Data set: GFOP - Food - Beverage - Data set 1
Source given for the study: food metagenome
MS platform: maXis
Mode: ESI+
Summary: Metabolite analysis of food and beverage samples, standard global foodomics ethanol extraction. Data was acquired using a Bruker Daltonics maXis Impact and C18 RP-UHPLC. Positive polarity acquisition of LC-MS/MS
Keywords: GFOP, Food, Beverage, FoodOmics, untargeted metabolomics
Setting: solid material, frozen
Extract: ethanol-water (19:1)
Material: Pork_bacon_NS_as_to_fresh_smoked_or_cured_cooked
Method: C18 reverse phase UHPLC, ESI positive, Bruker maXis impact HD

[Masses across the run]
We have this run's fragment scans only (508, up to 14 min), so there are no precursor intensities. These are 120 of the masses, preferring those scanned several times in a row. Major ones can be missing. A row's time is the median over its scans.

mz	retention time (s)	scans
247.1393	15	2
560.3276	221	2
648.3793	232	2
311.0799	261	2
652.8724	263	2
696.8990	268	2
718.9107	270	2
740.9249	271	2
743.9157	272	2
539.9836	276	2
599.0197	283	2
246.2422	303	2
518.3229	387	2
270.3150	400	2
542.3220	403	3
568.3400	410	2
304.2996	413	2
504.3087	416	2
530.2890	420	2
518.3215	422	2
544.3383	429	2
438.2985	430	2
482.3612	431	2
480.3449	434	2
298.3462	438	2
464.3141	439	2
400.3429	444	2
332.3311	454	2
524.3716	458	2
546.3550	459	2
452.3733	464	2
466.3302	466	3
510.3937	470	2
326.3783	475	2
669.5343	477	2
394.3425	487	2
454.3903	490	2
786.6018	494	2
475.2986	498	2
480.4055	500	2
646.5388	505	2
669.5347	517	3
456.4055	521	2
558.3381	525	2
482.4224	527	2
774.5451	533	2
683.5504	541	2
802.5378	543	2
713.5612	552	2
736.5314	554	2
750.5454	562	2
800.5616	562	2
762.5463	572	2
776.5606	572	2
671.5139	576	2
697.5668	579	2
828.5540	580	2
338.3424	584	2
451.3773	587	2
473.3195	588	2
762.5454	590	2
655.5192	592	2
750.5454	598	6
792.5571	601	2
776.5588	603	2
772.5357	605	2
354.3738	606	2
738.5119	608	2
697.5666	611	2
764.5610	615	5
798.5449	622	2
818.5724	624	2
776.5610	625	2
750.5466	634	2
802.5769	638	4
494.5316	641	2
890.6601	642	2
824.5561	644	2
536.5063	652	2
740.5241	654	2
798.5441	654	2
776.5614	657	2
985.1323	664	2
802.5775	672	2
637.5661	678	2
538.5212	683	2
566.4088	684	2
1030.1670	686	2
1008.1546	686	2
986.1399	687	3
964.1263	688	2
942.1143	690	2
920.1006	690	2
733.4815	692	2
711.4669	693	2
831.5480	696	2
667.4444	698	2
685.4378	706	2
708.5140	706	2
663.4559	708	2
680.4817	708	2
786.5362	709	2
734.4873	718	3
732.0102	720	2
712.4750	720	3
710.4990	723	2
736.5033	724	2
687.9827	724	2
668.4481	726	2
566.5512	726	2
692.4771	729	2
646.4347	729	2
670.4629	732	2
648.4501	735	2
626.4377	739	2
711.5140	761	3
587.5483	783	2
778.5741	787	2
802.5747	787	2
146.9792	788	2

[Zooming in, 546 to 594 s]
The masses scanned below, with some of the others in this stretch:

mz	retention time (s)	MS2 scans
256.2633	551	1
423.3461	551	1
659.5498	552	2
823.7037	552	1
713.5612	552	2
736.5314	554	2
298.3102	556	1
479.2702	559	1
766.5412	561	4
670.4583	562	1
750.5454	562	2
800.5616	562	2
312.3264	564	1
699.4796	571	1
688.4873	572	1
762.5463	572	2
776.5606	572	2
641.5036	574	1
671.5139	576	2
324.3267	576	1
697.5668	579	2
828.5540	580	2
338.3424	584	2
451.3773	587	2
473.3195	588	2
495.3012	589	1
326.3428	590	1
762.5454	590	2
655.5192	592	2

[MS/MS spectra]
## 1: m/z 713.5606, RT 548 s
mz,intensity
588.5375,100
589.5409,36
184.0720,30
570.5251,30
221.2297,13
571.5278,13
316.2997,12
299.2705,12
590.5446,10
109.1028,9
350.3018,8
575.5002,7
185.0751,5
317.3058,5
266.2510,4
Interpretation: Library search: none. Candidate ion formulas, none certain: C40H78N2O6P+ 0.34.

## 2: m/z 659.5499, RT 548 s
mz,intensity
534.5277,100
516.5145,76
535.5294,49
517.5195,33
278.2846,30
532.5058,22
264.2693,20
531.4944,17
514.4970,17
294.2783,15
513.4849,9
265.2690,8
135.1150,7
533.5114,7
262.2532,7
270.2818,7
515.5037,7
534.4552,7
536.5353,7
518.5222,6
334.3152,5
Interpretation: C37H76N2O5P+; most likely C37H75N2O5P as [M+H]+. No structure assigned. (p = 0.76).
Structure candidates for C37H75N2O5P [M+H]+, most likely first:
CCCCCCCCCCCCCC=CC(O)C(COP(=O)(O)CCN)NC(=O)CCCCCCCCCCCCCCCC (in silico) (13%)
CCCCCCCCCCCCCCC=CC(O)C(COP(=O)(O)CCN)NC(=O)CCCCCCCCCCCCCCC (in silico) (3%)
not listed (84%)
Annotated peaks:
262.2532: C18H32N+
264.2693: C18H34N+
278.2846: C19H36N+
294.2783: C19H36NO+
514.4970: C35H64NO+
516.5145: C35H66NO+
532.5058: C35H66NO2+

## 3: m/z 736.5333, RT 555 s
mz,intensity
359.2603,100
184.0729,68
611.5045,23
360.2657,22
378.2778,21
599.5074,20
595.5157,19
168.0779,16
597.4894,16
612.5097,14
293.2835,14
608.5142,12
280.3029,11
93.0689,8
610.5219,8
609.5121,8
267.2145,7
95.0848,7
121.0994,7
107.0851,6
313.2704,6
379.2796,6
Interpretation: Composition C42H75NO7P+; not identified further. (p = 0.99). Class: Glycerophospholipids.
Annotated peaks:
93.0689: C7H9+
95.0848: C7H11+
107.0851: C8H11+
168.0779: C5H15NO3P+
184.0729: C5H15NO4P+
293.2835: C20H37O+
359.2603: C26H33N+•
608.5142: C37H71NO3P+
611.5045: C40H67O4+
612.5097: C36H71NO4P+

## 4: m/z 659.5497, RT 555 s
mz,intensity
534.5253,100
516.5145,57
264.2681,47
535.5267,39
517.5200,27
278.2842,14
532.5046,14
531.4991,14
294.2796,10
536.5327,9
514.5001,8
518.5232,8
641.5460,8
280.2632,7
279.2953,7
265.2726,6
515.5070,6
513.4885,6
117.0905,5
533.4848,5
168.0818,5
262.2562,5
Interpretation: C37H76N2O5P+; most likely C37H75N2O5P as [M+H]+. No structure assigned. (p = 0.75).
Structure candidates for C37H75N2O5P [M+H]+, most likely first:
CCCCCCCCCCCCCC=CC(O)C(COP(=O)(O)CCN)NC(=O)CCCCCCCCCCCCCCCC (in silico) (13%)
CCCCCCCCCCCCCCC=CC(O)C(COP(=O)(O)CCN)NC(=O)CCCCCCCCCCCCCCC (in silico) (3%)
not listed (84%)
Annotated peaks:
117.0905: C6H13O2+
264.2681: C18H34N+
278.2842: C19H36N+
280.2632: C18H34NO+
294.2796: C19H36NO+
516.5145: C35H66NO+
532.5046: C35H66NO2+
534.5253: C35H68NO2+

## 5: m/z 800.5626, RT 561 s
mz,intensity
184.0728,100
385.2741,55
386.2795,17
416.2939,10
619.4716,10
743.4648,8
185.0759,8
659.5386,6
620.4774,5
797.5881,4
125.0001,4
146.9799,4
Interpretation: Tentative composition C45H80NNaO7P+. This ion alone may not settle the call. (p = 0.75).
Annotated peaks:
385.2741: C25H37O3+
416.2939: C29H38NO+

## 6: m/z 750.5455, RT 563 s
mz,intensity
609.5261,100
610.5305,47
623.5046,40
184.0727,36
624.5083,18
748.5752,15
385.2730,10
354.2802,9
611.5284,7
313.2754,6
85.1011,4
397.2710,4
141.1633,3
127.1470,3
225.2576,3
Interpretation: Composition C43H77NO7P+; not identified further. (p = 0.99). Class: Glycerophospholipids.
Annotated peaks:
85.1011: C6H13+
184.0727: C5H15NO4P+
385.2730: C25H37O3+
623.5046: C41H67O4+

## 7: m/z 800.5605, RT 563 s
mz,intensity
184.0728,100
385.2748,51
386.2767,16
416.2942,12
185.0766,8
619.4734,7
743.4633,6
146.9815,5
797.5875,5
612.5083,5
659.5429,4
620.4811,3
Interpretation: Tentative composition C45H80NNaO7P+. This ion alone may not settle the call. (p = 0.75).
Annotated peaks:
146.9815: C2H5NaO4P+

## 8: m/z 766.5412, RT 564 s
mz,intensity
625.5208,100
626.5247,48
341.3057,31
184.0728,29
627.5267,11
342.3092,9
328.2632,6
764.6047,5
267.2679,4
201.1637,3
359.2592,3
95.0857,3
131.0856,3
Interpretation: Composition C43H77NO8P+; not identified further. (p = 1.00). Class: Glycerophospholipids.
Annotated peaks:
184.0728: C5H15NO4P+
328.2632: C22H34NO+

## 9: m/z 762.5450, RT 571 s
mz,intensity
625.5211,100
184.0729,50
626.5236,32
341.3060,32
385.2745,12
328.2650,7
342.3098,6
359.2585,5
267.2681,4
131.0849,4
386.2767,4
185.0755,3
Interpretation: ether phosphatidylcholine; PC O-36:7; C44H76NO7P; [M+H]+.
Annotated peaks:
184.0729: C5H15NO4P+
267.2681: C18H35O+
341.3060: C24H39N+•
359.2585: C23H35O3+

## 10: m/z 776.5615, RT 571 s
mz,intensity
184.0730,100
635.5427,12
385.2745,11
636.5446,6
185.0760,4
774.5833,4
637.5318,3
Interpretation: Composition C45H79NO7P+; not identified further. (p = 0.98). Class: Glycerophospholipids.
Annotated peaks:
184.0730: C5H15NO4P+

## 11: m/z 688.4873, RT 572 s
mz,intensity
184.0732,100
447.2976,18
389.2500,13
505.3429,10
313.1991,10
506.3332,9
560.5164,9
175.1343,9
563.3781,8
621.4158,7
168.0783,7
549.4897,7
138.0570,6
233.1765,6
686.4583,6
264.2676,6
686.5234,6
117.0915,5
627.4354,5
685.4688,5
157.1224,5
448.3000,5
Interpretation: C37H71NO8P+; most likely C37H70NO8P as [M+H]+. No structure assigned. A better scan would help confirm this. (p = 0.75).
Annotated peaks:
117.0915: C6H13O2+
157.1224: C9H17O2+
168.0783: C5H15NO3P+
184.0732: C5H15NO4P+
264.2676: C18H34N+
313.1991: C17H29O5+
627.4354: C35H64O7P+ (C2H7NO lost)

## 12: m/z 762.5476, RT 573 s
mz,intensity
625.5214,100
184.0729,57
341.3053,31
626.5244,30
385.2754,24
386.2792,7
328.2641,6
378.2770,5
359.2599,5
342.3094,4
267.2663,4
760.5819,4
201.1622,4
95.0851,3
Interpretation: ether phosphatidylcholine; PC O-36:7; C44H76NO7P; [M+H]+.
Annotated peaks:
184.0729: C5H15NO4P+
328.2641: C22H34NO+
341.3053: C21H41O3+
385.2754: C28H35N+•

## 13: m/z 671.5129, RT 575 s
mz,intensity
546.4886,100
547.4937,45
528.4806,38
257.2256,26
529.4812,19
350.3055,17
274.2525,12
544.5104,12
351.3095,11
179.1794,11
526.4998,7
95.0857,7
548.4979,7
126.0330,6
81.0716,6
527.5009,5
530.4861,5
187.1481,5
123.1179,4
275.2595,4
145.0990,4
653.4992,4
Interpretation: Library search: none. Candidate ion formulas, none certain: C37H72N2O6P+ 0.32. Fragments with one fitting formula: 95.0857 C7H11+.

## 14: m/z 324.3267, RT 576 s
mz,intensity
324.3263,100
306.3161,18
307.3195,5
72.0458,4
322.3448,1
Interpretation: C21H42NO+; most likely C21H41NO as [M+H]+. No structure assigned. (p = 0.76).
Annotated peaks:
306.3161: C21H40N+ (H2O lost)
324.3263: precursor

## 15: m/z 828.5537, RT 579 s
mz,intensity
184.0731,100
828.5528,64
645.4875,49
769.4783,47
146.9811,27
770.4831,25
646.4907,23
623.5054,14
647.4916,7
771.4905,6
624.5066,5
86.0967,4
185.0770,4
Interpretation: Tentative composition C46H80NNaO8P+. (p = 0.89). Class: Glycerophospholipids.
Annotated peaks:
146.9811: C2H5NaO4P+
645.4875: C43H65O4+
769.4783: C43H71NaO8P+ (C3H9N lost)
770.4831: C43H72NaO8P+•
771.4905: C43H73NaO8P+ (C3H7N lost)
828.5528: precursor

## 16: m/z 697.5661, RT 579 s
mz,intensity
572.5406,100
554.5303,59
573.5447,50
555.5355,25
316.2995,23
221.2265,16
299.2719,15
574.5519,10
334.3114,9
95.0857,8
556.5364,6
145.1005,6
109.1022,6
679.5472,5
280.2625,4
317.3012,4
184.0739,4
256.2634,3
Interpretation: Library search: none. Formula: undetermined. Fragments with one fitting formula: 145.1005 C11H13+, 95.0857 C7H11+.

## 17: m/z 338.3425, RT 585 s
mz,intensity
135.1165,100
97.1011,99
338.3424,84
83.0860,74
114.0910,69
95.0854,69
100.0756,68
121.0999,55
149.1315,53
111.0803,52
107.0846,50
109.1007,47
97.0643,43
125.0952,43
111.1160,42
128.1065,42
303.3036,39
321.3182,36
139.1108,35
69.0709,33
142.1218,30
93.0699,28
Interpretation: C22H44NO+; most likely C22H43NO as [M+H]+. No structure assigned. (p = 0.96). Class: Fatty Acyls.
Annotated peaks:
83.0860: C6H11+
93.0699: C7H9+
95.0854: C7H11+
97.0643: C6H9O+
97.1011: C7H13+
100.0756: C5H10NO+
107.0846: C8H11+
109.1007: C8H13+
111.0803: C7H11O+
111.1160: C8H15+
114.0910: C6H12NO+
121.0999: C9H13+
125.0952: C8H13O+
128.1065: C7H14NO+
135.1165: C10H15+
139.1108: C9H15O+
142.1218: C8H16NO+
149.1315: C11H17+
303.3036: C22H39+ (H2O + NH3 lost)
338.3424: precursor

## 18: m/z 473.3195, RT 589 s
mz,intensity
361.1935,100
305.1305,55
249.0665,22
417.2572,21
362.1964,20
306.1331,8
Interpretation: C29H46O3P+; most likely C29H45O3P as [M+H]+. No structure assigned. (p = 0.94). Class: Benzene and substituted derivatives.
Structure candidates for C29H45O3P [M+H]+, most likely first:
CC(C)(C)c1ccc(OP(C)(=O)Oc2ccc(C(C)(C)C)cc2C(C)(C)C)c(C(C)(C)C)c1 (25%)
bis(2,4-ditert-butylphenyl) methyl phosphite, COP(Oc1ccc(C(C)(C)C)cc1C(C)(C)C)Oc1ccc(C(C)(C)C)cc1C(C)(C)C (14%)
Cc1cc(C(C)(C)C)c(OP(O)Oc2ccc(C(C)(C)C)cc2C(C)(C)C)c(C(C)(C)C)c1 (11%)
not listed (50%)
Annotated peaks:
249.0665: C13H14O3P+
305.1305: C17H22O3P+
361.1935: C21H30O3P+

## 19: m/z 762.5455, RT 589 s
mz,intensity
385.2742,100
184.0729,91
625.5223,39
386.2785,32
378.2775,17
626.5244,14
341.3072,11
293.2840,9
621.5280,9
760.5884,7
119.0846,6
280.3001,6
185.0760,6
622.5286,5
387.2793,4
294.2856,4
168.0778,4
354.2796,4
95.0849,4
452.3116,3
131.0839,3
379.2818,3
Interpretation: Tentative composition C44H77NO7P+. (p = 0.85). Class: Glycerophospholipids.
Annotated peaks:
119.0846: C9H11+
184.0729: C5H15NO4P+
280.3001: C19H38N+
293.2840: C20H37O+
341.3072: C24H39N+•
622.5286: C38H73NO3P+

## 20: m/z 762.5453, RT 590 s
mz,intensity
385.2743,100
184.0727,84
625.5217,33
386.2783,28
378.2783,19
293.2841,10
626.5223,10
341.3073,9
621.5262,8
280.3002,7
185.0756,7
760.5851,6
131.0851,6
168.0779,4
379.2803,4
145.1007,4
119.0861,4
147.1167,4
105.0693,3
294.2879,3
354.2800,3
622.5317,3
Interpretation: Composition C44H77NO7P+; not identified further. (p = 0.99). Class: Glycerophospholipids.
Annotated peaks:
131.0851: C10H11+
145.1007: C11H13+
168.0779: C5H15NO3P+
184.0727: C5H15NO4P+
280.3002: C19H38N+
293.2841: C20H37O+
378.2783: C26H36NO+

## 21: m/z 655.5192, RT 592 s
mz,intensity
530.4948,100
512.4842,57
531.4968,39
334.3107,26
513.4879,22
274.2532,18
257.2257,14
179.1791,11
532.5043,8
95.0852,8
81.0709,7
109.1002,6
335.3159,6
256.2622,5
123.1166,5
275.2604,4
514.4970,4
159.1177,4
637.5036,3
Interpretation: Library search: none. Formula: undetermined. Fragments with one fitting formula: 109.1002 C8H13+, 95.0852 C7H11+.

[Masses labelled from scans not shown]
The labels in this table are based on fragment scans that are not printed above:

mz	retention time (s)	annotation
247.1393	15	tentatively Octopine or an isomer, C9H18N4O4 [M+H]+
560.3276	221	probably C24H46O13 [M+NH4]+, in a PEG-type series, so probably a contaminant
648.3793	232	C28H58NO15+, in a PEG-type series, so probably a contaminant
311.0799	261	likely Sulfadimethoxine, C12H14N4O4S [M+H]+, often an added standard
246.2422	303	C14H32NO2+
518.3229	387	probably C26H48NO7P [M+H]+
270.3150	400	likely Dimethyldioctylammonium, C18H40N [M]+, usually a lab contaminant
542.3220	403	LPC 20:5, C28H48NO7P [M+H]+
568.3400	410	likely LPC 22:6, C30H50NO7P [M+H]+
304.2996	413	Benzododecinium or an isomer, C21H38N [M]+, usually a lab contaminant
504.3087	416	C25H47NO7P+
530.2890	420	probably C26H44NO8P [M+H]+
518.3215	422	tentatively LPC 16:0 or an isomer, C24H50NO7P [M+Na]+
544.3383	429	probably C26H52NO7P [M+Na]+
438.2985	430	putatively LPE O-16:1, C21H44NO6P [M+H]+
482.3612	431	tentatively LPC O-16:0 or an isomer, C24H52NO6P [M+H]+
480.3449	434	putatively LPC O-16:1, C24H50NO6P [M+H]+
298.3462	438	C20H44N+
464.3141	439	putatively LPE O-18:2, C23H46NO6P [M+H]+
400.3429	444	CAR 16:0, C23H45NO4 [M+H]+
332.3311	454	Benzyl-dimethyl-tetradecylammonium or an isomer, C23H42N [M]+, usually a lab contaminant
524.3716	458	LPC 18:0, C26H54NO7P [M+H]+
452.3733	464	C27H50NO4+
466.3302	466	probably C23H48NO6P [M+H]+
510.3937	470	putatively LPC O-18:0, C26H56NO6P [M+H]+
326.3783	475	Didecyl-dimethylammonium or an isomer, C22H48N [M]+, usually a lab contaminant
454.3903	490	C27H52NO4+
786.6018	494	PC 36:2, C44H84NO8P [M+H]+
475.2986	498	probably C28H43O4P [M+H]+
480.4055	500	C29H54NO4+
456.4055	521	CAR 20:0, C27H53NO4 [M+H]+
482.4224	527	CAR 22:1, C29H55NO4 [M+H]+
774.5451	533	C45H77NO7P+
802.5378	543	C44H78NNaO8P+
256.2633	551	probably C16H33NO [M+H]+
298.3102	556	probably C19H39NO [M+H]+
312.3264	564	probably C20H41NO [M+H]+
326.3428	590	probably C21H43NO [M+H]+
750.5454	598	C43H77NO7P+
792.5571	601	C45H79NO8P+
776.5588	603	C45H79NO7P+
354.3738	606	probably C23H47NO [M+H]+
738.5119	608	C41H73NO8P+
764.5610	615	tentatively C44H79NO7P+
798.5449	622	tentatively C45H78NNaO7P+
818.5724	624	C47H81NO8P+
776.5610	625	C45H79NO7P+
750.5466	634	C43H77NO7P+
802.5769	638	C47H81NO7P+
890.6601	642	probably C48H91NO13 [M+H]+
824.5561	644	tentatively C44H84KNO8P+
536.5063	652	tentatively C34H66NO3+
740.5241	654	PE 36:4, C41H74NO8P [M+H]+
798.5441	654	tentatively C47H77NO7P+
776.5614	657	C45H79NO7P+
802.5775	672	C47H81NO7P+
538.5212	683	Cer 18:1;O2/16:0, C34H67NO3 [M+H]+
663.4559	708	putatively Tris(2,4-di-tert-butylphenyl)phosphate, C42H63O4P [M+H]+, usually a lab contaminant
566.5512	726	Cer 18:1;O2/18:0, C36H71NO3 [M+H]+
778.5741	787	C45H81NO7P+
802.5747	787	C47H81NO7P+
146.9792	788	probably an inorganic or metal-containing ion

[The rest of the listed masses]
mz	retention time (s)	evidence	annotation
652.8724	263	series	probably a PEG-type polymer or detergent, in a series with steps of C2H4O
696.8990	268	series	probably a PEG-type polymer or detergent, in a series with steps of C2H4O
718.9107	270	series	probably a PEG-type polymer or detergent, in a series with steps of C2H4O
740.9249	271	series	probably a PEG-type polymer or detergent, in a series with steps of C2H4O
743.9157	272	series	probably a PEG-type polymer or detergent, in a series with steps of C2H4O
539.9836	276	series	probably a PEG-type polymer or detergent, in a series with steps of C2H4O
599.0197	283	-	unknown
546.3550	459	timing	probably [M+Na]+ of the molecule that gives 524.3716 (LPC 18:0)
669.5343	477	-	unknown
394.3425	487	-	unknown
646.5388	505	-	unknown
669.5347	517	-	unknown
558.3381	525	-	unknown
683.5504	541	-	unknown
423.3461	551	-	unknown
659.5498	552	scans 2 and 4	probably C37H75N2O5P [M+H]+
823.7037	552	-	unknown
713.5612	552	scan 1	unknown
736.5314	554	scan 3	C42H75NO7P+
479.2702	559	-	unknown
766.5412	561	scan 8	C43H77NO8P+
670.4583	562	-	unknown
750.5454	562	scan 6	C43H77NO7P+
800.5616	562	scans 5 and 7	tentatively C45H80NNaO7P+
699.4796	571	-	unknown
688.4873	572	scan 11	probably C37H70NO8P [M+H]+
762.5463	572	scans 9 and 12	PC O-36:7, C44H76NO7P [M+H]+
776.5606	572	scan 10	C45H79NO7P+
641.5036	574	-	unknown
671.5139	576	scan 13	unknown
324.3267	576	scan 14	probably C21H41NO [M+H]+
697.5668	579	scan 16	unknown
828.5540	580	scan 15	tentatively C46H80NNaO8P+
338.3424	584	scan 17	probably C22H43NO [M+H]+
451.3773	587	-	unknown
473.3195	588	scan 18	probably C29H45O3P [M+H]+
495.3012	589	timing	probably [M+Na]+ of the molecule that gives 473.3195 (C29H45O3P)
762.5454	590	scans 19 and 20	tentatively C44H77NO7P+
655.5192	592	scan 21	unknown
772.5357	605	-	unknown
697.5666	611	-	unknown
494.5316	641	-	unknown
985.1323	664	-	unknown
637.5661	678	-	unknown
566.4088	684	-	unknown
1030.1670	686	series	probably a PEG-type polymer or detergent, in a series with steps of C2H4O
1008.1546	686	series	probably a PEG-type polymer or detergent, in a series with steps of C2H4O
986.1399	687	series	probably a PEG-type polymer or detergent, in a series with steps of C2H4O
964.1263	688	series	probably a PEG-type polymer or detergent, in a series with steps of C2H4O
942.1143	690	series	probably a PEG-type polymer or detergent, in a series with steps of C2H4O
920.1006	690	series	probably a PEG-type polymer or detergent, in a series with steps of C2H4O
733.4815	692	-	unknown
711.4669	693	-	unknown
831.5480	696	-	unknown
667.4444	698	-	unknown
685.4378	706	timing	probably [M+Na]+ of the molecule that gives 663.4559 (putatively Tris(2,4-di-tert-butylphenyl)phosphate), usually a lab contaminant
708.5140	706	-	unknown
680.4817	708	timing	probably [M+NH4]+ of the molecule that gives 663.4559 (putatively Tris(2,4-di-tert-butylphenyl)phosphate), usually a lab contaminant
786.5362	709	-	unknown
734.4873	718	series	probably a PEG-type polymer or detergent, in a series with steps of C2H4O
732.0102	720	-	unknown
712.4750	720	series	probably a PEG-type polymer or detergent, in a series with steps of C2H4O
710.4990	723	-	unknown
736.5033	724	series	probably a PEG-type polymer or detergent, in a series with steps of C2H4O
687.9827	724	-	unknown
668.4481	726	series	probably a PEG-type polymer or detergent, in a series with steps of C2H4O
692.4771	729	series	probably a PEG-type polymer or detergent, in a series with steps of C2H4O
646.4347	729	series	probably a PEG-type polymer or detergent, in a series with steps of C2H4O
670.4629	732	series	probably a PEG-type polymer or detergent, in a series with steps of C2H4O
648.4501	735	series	probably a PEG-type polymer or detergent, in a series with steps of C2H4O
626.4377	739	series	probably a PEG-type polymer or detergent, in a series with steps of C2H4O
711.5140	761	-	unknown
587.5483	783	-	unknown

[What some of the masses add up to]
- At 458 s, 2 masses probably come from one molecule, LPC 18:0 (C26H54NO7P): 524.3716 [M+H]+ and 546.3550 [M+Na]+.
- At 588 s, 2 masses probably come from one molecule, C29H45O3P: 473.3195 [M+H]+ and 495.3012 [M+Na]+.
- At 708 s, 3 masses probably come from one molecule, putatively Tris(2,4-di-tert-butylphenyl)phosphate (C42H63O4P), usually a lab contaminant: 663.4559 [M+H]+, 685.4378 [M+Na]+ and 680.4817 [M+NH4]+.